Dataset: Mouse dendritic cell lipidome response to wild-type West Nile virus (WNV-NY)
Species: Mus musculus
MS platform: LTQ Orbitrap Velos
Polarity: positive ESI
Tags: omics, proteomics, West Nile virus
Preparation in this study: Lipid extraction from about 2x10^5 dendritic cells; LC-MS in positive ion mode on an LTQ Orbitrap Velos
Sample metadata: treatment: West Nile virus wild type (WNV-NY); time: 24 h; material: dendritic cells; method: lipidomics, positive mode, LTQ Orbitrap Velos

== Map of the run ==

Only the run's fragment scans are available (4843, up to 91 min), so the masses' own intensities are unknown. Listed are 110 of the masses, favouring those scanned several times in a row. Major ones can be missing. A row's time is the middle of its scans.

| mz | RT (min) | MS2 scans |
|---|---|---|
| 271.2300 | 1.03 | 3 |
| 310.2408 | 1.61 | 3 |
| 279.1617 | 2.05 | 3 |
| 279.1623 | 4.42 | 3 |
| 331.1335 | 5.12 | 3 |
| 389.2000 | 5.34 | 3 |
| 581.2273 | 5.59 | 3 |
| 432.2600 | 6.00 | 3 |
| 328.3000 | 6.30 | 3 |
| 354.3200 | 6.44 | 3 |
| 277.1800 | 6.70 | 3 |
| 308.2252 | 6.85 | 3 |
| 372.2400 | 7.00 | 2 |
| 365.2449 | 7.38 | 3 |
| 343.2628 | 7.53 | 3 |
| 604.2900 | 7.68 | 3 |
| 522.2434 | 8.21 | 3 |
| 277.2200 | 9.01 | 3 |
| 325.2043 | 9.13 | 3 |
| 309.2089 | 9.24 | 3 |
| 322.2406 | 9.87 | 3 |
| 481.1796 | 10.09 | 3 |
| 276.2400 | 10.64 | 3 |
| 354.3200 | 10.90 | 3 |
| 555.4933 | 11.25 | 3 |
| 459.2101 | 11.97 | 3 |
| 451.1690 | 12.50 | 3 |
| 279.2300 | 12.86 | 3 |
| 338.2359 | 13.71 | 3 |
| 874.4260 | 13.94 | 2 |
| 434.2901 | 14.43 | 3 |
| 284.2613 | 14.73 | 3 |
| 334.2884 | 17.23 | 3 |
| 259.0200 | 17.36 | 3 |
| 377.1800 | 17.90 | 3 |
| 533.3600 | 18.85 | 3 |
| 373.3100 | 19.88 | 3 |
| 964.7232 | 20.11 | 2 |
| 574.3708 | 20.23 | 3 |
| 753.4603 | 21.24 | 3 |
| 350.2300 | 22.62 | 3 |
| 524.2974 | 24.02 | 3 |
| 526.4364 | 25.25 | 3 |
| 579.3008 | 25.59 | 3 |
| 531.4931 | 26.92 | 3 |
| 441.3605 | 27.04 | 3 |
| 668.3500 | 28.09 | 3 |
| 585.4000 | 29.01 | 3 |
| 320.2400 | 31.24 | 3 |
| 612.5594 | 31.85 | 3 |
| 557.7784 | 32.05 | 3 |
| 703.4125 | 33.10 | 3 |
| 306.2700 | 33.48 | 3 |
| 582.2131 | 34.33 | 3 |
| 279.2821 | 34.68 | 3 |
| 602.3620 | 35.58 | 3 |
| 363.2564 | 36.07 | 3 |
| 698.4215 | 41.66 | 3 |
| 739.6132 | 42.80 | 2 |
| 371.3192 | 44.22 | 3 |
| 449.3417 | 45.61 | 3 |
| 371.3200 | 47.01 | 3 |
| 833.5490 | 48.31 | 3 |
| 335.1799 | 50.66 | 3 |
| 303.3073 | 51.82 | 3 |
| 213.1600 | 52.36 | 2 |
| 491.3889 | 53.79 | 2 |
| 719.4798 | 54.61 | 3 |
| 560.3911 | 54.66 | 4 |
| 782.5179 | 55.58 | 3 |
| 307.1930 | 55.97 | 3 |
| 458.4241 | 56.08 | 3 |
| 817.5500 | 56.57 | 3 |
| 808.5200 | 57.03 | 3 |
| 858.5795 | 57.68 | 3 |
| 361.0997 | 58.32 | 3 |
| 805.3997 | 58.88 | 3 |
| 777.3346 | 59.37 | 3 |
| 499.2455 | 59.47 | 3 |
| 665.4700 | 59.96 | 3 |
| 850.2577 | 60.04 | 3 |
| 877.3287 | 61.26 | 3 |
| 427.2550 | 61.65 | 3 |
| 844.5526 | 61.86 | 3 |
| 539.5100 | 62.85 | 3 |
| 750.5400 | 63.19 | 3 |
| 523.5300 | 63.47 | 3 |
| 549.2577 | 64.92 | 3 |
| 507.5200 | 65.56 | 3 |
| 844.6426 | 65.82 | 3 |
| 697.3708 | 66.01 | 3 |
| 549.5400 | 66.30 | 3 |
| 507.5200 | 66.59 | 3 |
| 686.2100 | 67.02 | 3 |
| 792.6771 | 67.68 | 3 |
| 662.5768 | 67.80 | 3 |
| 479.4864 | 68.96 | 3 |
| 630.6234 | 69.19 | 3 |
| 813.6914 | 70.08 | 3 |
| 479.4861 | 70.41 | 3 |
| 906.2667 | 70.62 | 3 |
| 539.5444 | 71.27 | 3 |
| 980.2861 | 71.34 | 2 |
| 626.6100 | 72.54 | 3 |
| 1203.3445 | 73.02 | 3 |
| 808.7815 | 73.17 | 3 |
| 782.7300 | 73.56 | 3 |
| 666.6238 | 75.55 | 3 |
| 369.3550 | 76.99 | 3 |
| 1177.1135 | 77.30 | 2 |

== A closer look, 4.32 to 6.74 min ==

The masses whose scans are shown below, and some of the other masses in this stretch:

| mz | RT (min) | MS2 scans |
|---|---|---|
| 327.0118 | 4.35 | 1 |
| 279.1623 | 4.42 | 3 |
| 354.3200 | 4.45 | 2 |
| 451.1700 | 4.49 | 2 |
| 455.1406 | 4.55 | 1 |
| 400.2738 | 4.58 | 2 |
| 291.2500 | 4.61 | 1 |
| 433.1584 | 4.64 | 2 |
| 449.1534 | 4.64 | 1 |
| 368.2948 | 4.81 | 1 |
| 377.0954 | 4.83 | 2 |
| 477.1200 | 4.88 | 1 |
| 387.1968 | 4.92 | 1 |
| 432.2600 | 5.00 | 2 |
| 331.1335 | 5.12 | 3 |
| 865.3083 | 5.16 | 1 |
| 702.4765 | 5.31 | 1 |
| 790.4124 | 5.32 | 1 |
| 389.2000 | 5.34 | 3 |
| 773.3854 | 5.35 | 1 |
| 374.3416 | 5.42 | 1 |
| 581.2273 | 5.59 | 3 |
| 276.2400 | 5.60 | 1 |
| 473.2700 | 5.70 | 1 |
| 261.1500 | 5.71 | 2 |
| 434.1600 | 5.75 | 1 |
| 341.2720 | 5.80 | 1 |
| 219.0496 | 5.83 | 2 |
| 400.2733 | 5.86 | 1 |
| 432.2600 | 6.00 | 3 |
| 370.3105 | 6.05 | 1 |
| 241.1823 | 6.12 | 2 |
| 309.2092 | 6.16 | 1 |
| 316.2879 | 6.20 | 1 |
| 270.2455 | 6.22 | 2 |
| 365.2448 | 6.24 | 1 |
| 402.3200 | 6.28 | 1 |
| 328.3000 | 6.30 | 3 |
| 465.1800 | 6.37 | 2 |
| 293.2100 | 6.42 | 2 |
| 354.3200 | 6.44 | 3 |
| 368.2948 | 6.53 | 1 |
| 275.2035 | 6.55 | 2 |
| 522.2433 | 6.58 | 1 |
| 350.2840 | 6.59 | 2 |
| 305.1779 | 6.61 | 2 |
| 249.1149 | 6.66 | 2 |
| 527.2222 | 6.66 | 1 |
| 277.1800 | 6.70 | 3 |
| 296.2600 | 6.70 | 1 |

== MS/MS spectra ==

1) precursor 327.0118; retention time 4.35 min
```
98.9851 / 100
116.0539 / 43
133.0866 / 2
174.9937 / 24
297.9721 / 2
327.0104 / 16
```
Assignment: Best ion formula, uncertain: C9H19Cl3O4P+.

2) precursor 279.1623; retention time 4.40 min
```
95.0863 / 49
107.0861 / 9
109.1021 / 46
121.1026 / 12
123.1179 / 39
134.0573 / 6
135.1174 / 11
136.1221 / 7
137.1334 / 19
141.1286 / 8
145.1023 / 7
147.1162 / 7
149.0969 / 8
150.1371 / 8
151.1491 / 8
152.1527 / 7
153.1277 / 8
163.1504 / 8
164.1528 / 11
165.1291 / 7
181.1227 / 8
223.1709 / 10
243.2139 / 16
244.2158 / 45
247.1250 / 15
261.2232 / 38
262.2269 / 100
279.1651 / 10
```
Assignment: Ion C16H23O4+, likely [M+H]+ of C16H22O4; structure open.

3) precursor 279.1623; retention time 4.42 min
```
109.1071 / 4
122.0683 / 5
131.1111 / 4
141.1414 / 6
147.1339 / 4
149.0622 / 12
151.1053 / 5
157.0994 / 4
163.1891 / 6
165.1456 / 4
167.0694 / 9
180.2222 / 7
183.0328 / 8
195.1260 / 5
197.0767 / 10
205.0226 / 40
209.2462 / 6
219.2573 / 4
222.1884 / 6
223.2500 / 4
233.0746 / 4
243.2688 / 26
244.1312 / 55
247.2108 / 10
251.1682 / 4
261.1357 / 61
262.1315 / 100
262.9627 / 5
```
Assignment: The ion is C16H23O4+. This scan alone may not settle the call. Some main peaks are unassigned, so the spectrum may be mixed.

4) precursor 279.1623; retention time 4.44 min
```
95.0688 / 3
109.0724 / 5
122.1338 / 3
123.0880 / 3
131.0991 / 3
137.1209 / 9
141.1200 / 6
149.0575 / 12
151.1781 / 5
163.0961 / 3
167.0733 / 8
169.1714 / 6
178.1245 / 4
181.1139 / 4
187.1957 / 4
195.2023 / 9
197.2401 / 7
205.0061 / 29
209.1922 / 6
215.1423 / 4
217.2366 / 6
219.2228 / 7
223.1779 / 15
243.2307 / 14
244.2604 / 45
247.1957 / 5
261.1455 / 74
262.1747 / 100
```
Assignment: Best ion formula, uncertain: C16H23O4+. This scan alone may not settle the call. Some main peaks are unassigned, so the spectrum may be mixed.

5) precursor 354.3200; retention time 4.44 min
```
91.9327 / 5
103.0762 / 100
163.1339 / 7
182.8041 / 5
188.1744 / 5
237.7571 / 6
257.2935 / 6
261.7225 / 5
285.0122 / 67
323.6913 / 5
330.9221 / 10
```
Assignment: Low-mass fragments fit 103.0762 C5H11O2+.

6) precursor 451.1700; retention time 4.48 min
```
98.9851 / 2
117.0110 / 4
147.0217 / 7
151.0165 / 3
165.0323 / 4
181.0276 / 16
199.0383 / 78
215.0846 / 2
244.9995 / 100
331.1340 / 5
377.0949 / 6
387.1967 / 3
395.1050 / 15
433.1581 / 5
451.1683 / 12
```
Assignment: Best ion formula, uncertain: C19H33O8P2+.
Peaks:
  147.0217: C5H8O3P+
  165.0323: C5H10O4P+
  181.0276: C5H10O5P+
  244.9995: C5H11O7P2+
  377.0949: C15H23O7P2+ loss of C4H10O
  395.1050: C15H25O8P2+ loss of C4H8
  433.1581: C19H31O7P2+ loss of H2O
  451.1683: C19H33O8P2+ (precursor)

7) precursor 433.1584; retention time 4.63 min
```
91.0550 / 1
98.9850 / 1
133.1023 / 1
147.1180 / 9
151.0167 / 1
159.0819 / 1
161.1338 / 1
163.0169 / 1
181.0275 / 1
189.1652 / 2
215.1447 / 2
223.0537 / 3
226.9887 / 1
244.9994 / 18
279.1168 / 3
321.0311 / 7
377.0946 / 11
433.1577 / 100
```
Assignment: Tentative formulas, best first: C19H31O7P2+ 0.16. Precursor loses C4H8 to 377.0946. Low-mass fragments fit 161.1338 C12H17+, 147.1180 C11H15+.

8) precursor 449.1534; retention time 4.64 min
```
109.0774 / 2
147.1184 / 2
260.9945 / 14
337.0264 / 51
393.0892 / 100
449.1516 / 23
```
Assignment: Best ion formula, uncertain: C19H31O8P2+. This scan alone may not settle the call.
Candidates for C19H30O8P2 [M+H]+, with the chance of each:
  28% CC(C)(C)c1ccc(OP2(=O)OCC3(COP(=O)(O)OC3)CO2)c(C(C)(C)C)c1
  72% other
Peaks:
  260.9945: C5H11O8P2+
  337.0264: C11H15O8P2+
  393.0892: C15H23O8P2+ loss of C4H8
  449.1516: C19H31O8P2+ (precursor)

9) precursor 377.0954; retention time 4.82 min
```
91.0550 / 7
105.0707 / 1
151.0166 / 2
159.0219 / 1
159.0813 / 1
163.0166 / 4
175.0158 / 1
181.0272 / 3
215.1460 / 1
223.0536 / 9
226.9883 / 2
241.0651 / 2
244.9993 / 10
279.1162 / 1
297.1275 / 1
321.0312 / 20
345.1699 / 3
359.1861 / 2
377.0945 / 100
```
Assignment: Precursor loses C4H8 to 321.0312. Low-mass fragments fit 91.0550 C7H7+. Possible markers: 91.0550 (benzyl or tropylium).

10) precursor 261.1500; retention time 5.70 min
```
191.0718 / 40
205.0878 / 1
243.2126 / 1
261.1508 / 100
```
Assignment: Ion C16H21O3+, likely [M+H]+ of C16H20O3; structure open.
Peaks:
  191.0718: C11H11O3+ loss of C5H10
  261.1508: C16H21O3+ (precursor)

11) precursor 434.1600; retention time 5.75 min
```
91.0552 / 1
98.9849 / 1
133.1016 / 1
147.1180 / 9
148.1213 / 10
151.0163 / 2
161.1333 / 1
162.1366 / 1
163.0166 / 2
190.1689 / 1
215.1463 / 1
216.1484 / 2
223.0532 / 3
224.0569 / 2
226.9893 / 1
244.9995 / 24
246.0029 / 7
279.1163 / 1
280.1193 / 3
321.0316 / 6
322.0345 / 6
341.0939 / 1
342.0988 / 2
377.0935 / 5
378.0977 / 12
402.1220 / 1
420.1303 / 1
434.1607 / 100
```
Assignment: Precursor loses C4H8 to 378.0977. Low-mass fragments fit 147.1180 C11H15+.

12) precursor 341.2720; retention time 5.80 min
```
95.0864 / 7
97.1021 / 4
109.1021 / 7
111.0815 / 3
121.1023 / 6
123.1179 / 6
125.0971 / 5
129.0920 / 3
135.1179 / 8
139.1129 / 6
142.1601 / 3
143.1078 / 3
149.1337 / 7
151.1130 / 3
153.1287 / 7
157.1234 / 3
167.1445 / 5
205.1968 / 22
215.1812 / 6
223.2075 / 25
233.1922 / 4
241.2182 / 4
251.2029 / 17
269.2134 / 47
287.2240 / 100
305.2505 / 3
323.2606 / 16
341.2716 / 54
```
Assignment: The ion is best explained as C20H37O4+.
Peaks:
  95.0864: C7H11+
  109.1021: C8H13+
  121.1023: C9H13+
  123.1179: C9H15+
  125.0971: C8H13O+
  135.1179: C10H15+
  139.1129: C9H15O+
  149.1337: C11H17+
  153.1287: C10H17O+
  167.1445: C11H19O+
  205.1968: C15H25+
  223.2075: C15H27O+
  241.2182: C15H29O2+
  251.2029: C16H27O2+ loss of C4H10O2
  269.2134: C16H29O3+ loss of C4H8O
  287.2240: C16H31O4+ loss of C4H6
  323.2606: C20H35O3+ loss of H2O
  341.2716: C20H37O4+ (precursor)

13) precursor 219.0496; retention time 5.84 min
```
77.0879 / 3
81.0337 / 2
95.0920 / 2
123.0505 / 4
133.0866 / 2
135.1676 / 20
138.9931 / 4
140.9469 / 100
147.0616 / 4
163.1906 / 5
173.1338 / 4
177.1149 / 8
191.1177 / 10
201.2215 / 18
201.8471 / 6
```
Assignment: The ion is C12H11O2S+. This scan alone may not settle the call. Some main peaks are unassigned, so the spectrum may be mixed.

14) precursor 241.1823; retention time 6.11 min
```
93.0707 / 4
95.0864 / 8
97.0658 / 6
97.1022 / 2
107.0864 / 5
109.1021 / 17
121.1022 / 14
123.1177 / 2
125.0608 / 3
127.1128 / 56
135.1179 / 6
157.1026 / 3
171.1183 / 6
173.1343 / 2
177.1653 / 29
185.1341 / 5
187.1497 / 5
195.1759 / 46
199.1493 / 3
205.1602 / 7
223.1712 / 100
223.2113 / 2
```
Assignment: Ion C14H25O3+, likely [M+H]+ of C14H24O3; structure open.
Peaks:
  93.0707: C7H9+
  95.0864: C7H11+
  97.0658: C6H9O+
  107.0864: C8H11+
  109.1021: C8H13+
  121.1022: C9H13+
  127.1128: C8H15O+
  135.1179: C10H15+
  171.1183: C13H15+
  177.1653: C13H21+ loss of CH2O2 + H2O
  187.1497: C14H19+ loss of 3 H2O
  195.1759: C13H23O+ loss of CH2O2
  205.1602: C14H21O+ loss of 2 H2O
  223.1712: C14H23O2+ loss of H2O

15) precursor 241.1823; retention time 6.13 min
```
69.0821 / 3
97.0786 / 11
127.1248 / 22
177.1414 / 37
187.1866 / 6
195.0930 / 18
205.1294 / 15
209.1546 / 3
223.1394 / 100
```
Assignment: The ion is C14H25O3+. This scan alone may not settle the call. Some main peaks are unassigned, so the spectrum may be mixed.

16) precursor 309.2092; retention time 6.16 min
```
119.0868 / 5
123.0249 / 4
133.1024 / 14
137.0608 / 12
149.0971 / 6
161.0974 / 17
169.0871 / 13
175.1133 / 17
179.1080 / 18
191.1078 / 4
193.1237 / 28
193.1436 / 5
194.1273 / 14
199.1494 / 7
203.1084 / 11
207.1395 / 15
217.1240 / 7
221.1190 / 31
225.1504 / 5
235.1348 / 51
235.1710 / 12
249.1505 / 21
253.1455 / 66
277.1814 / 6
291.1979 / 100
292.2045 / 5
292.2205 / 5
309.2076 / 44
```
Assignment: The ion is C18H29O4+.
Peaks:
  119.0868: C9H11+
  133.1024: C10H13+
  137.0608: C8H9O2+
  149.0971: C10H13O+
  161.0974: C11H13O+
  169.0871: C9H13O3+
  175.1133: C12H15O+
  179.1080: C11H15O2+
  191.1078: C12H15O2+
  193.1237: C12H17O2+
  199.1494: C15H19+
  207.1395: C13H19O2+
  221.1190: C13H17O3+ loss of C5H12O
  225.1504: C13H21O3+ loss of C5H8O
  235.1348: C14H19O3+ loss of C4H10O
  235.1710: C15H23O2+ loss of C3H6O2
  249.1505: C15H21O3+ loss of C3H8O
  253.1455: C14H21O4+ loss of C4H8
  277.1814: C17H25O3+ loss of CH4O
  291.1979: C18H27O3+ loss of H2O
  309.2076: C18H29O4+ (precursor)

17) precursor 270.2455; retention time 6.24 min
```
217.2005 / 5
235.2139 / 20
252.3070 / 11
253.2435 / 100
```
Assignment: The ion is C16H32NO2+. This scan alone may not settle the call. Some main peaks are unassigned, so the spectrum may be mixed.

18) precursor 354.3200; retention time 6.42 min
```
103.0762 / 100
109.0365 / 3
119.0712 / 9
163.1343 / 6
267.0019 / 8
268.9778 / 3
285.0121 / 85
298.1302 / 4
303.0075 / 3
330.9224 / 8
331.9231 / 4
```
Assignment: Low-mass fragments fit 119.0712 C5H11O3+, 103.0762 C5H11O2+.

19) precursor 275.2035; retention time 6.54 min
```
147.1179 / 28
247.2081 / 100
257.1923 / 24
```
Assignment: The ion is C18H27O2+.
Candidates, with the chance of each:
  15% Platencin SL2, C=C1CCC2C(C)(C(=O)O)CCCC2(C)C1CCC(C)=O as [M+H-H2O]+
  3% C=CCCC12OC1(C)C(=O)CC(C(=C)C)C2(C)CC=C as [M+H]+
  82% other
Peaks:
  147.1179: C11H15+
  247.2081: C17H27O+ loss of CO
  257.1923: C18H25O+ loss of H2O

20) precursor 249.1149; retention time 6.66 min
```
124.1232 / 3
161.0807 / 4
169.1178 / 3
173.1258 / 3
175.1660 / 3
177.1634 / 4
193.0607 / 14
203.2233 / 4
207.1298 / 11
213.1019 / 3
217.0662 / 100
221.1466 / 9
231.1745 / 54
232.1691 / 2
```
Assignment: Best ion formula, uncertain: C14H17O4+. This scan alone may not settle the call. Some main peaks are unassigned, so the spectrum may be mixed.

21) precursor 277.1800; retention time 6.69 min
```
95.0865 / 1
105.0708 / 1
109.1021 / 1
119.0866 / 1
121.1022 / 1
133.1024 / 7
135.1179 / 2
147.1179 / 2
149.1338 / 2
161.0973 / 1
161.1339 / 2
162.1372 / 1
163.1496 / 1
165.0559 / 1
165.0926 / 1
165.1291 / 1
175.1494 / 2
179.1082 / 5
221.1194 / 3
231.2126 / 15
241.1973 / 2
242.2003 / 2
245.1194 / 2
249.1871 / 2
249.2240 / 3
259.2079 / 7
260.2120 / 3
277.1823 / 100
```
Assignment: Best ion formula, uncertain: C17H25O3+.

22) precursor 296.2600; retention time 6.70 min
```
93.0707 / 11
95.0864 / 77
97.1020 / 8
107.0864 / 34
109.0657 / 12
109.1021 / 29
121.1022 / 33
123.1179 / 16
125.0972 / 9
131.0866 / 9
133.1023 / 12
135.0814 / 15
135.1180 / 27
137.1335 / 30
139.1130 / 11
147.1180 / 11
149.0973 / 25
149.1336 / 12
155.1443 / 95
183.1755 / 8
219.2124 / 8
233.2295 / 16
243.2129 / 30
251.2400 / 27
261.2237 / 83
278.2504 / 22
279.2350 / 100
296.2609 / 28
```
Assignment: The ion is C18H34NO2+.
Peaks:
  93.0707: C7H9+
  95.0864: C7H11+
  97.1020: C7H13+
  107.0864: C8H11+
  109.0657: C7H9O+
  109.1021: C8H13+
  121.1022: C9H13+
  123.1179: C9H15+
  125.0972: C8H13O+
  131.0866: C10H11+
  133.1023: C10H13+
  135.0814: C9H11O+
  135.1180: C10H15+
  137.1335: C10H17+
  139.1130: C9H15O+
  147.1180: C11H15+
  149.0973: C10H13O+
  149.1336: C11H17+
  155.1443: C10H19O+
  183.1755: C12H23O+
  219.2124: C16H27+ loss of C2H7NO2
  243.2129: C18H27+ loss of 2 H2O + NH3
  251.2400: C17H31O+ loss of CH3NO
  261.2237: C18H29O+ loss of H2O + NH3
  278.2504: C18H32NO+ loss of H2O
  279.2350: C18H31O2+ loss of NH3
  296.2609: C18H34NO2+ (precursor)

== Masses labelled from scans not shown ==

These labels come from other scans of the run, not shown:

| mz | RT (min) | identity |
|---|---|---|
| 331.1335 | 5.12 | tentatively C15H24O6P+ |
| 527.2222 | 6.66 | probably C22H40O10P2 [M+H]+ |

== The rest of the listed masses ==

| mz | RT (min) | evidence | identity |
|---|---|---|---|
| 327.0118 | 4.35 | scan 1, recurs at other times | tentatively C9H19Cl3O4P+ (perhaps background, or a peak's tail) |
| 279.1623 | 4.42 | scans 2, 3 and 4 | probably C16H22O4 [M+H]+ |
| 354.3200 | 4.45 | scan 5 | unknown |
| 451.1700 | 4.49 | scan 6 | tentatively C19H33O8P2+ |
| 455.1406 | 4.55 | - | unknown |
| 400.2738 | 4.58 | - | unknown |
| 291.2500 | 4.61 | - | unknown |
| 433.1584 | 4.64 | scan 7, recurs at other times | unknown (perhaps background, or a peak's tail) |
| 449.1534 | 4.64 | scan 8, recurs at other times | tentatively C19H31O8P2+ (perhaps background, or a peak's tail) |
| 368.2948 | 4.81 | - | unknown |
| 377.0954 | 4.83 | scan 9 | unknown |
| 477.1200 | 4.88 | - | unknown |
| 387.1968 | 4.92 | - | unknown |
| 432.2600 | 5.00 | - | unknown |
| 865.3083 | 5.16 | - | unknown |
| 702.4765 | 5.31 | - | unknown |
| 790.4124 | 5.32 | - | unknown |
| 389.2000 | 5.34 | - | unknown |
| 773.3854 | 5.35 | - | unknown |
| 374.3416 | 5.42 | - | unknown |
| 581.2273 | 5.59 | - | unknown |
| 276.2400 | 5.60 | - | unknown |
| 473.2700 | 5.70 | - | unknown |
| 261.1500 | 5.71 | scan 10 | probably C16H20O3 [M+H]+ |
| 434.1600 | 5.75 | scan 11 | unknown |
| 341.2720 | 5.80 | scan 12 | C20H37O4+ |
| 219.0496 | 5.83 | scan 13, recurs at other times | probably C12H11O2S+ (the spectrum may be mixed) (perhaps background, or a peak's tail) |
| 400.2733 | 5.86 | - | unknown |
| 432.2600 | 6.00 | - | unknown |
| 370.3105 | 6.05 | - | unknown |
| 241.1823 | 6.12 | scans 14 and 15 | probably C14H24O3 [M+H]+ |
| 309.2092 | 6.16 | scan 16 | C18H29O4+ |
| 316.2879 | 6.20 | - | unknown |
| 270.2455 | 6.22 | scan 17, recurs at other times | probably C16H32NO2+ (the spectrum may be mixed) (perhaps background, or a peak's tail) |
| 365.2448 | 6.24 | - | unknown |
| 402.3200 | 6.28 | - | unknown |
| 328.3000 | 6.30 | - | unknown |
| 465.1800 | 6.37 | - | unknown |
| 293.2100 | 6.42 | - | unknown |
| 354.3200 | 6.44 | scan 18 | unknown |
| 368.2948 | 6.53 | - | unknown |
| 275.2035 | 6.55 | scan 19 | C18H27O2+ |
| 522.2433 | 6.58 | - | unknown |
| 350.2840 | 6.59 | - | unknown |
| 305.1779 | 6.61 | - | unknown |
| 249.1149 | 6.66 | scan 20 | tentatively C14H17O4+ (the spectrum may be mixed) |
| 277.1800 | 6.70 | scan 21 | tentatively C17H25O3+ |
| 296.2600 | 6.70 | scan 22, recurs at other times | C18H34NO2+ (perhaps background, or a peak's tail) |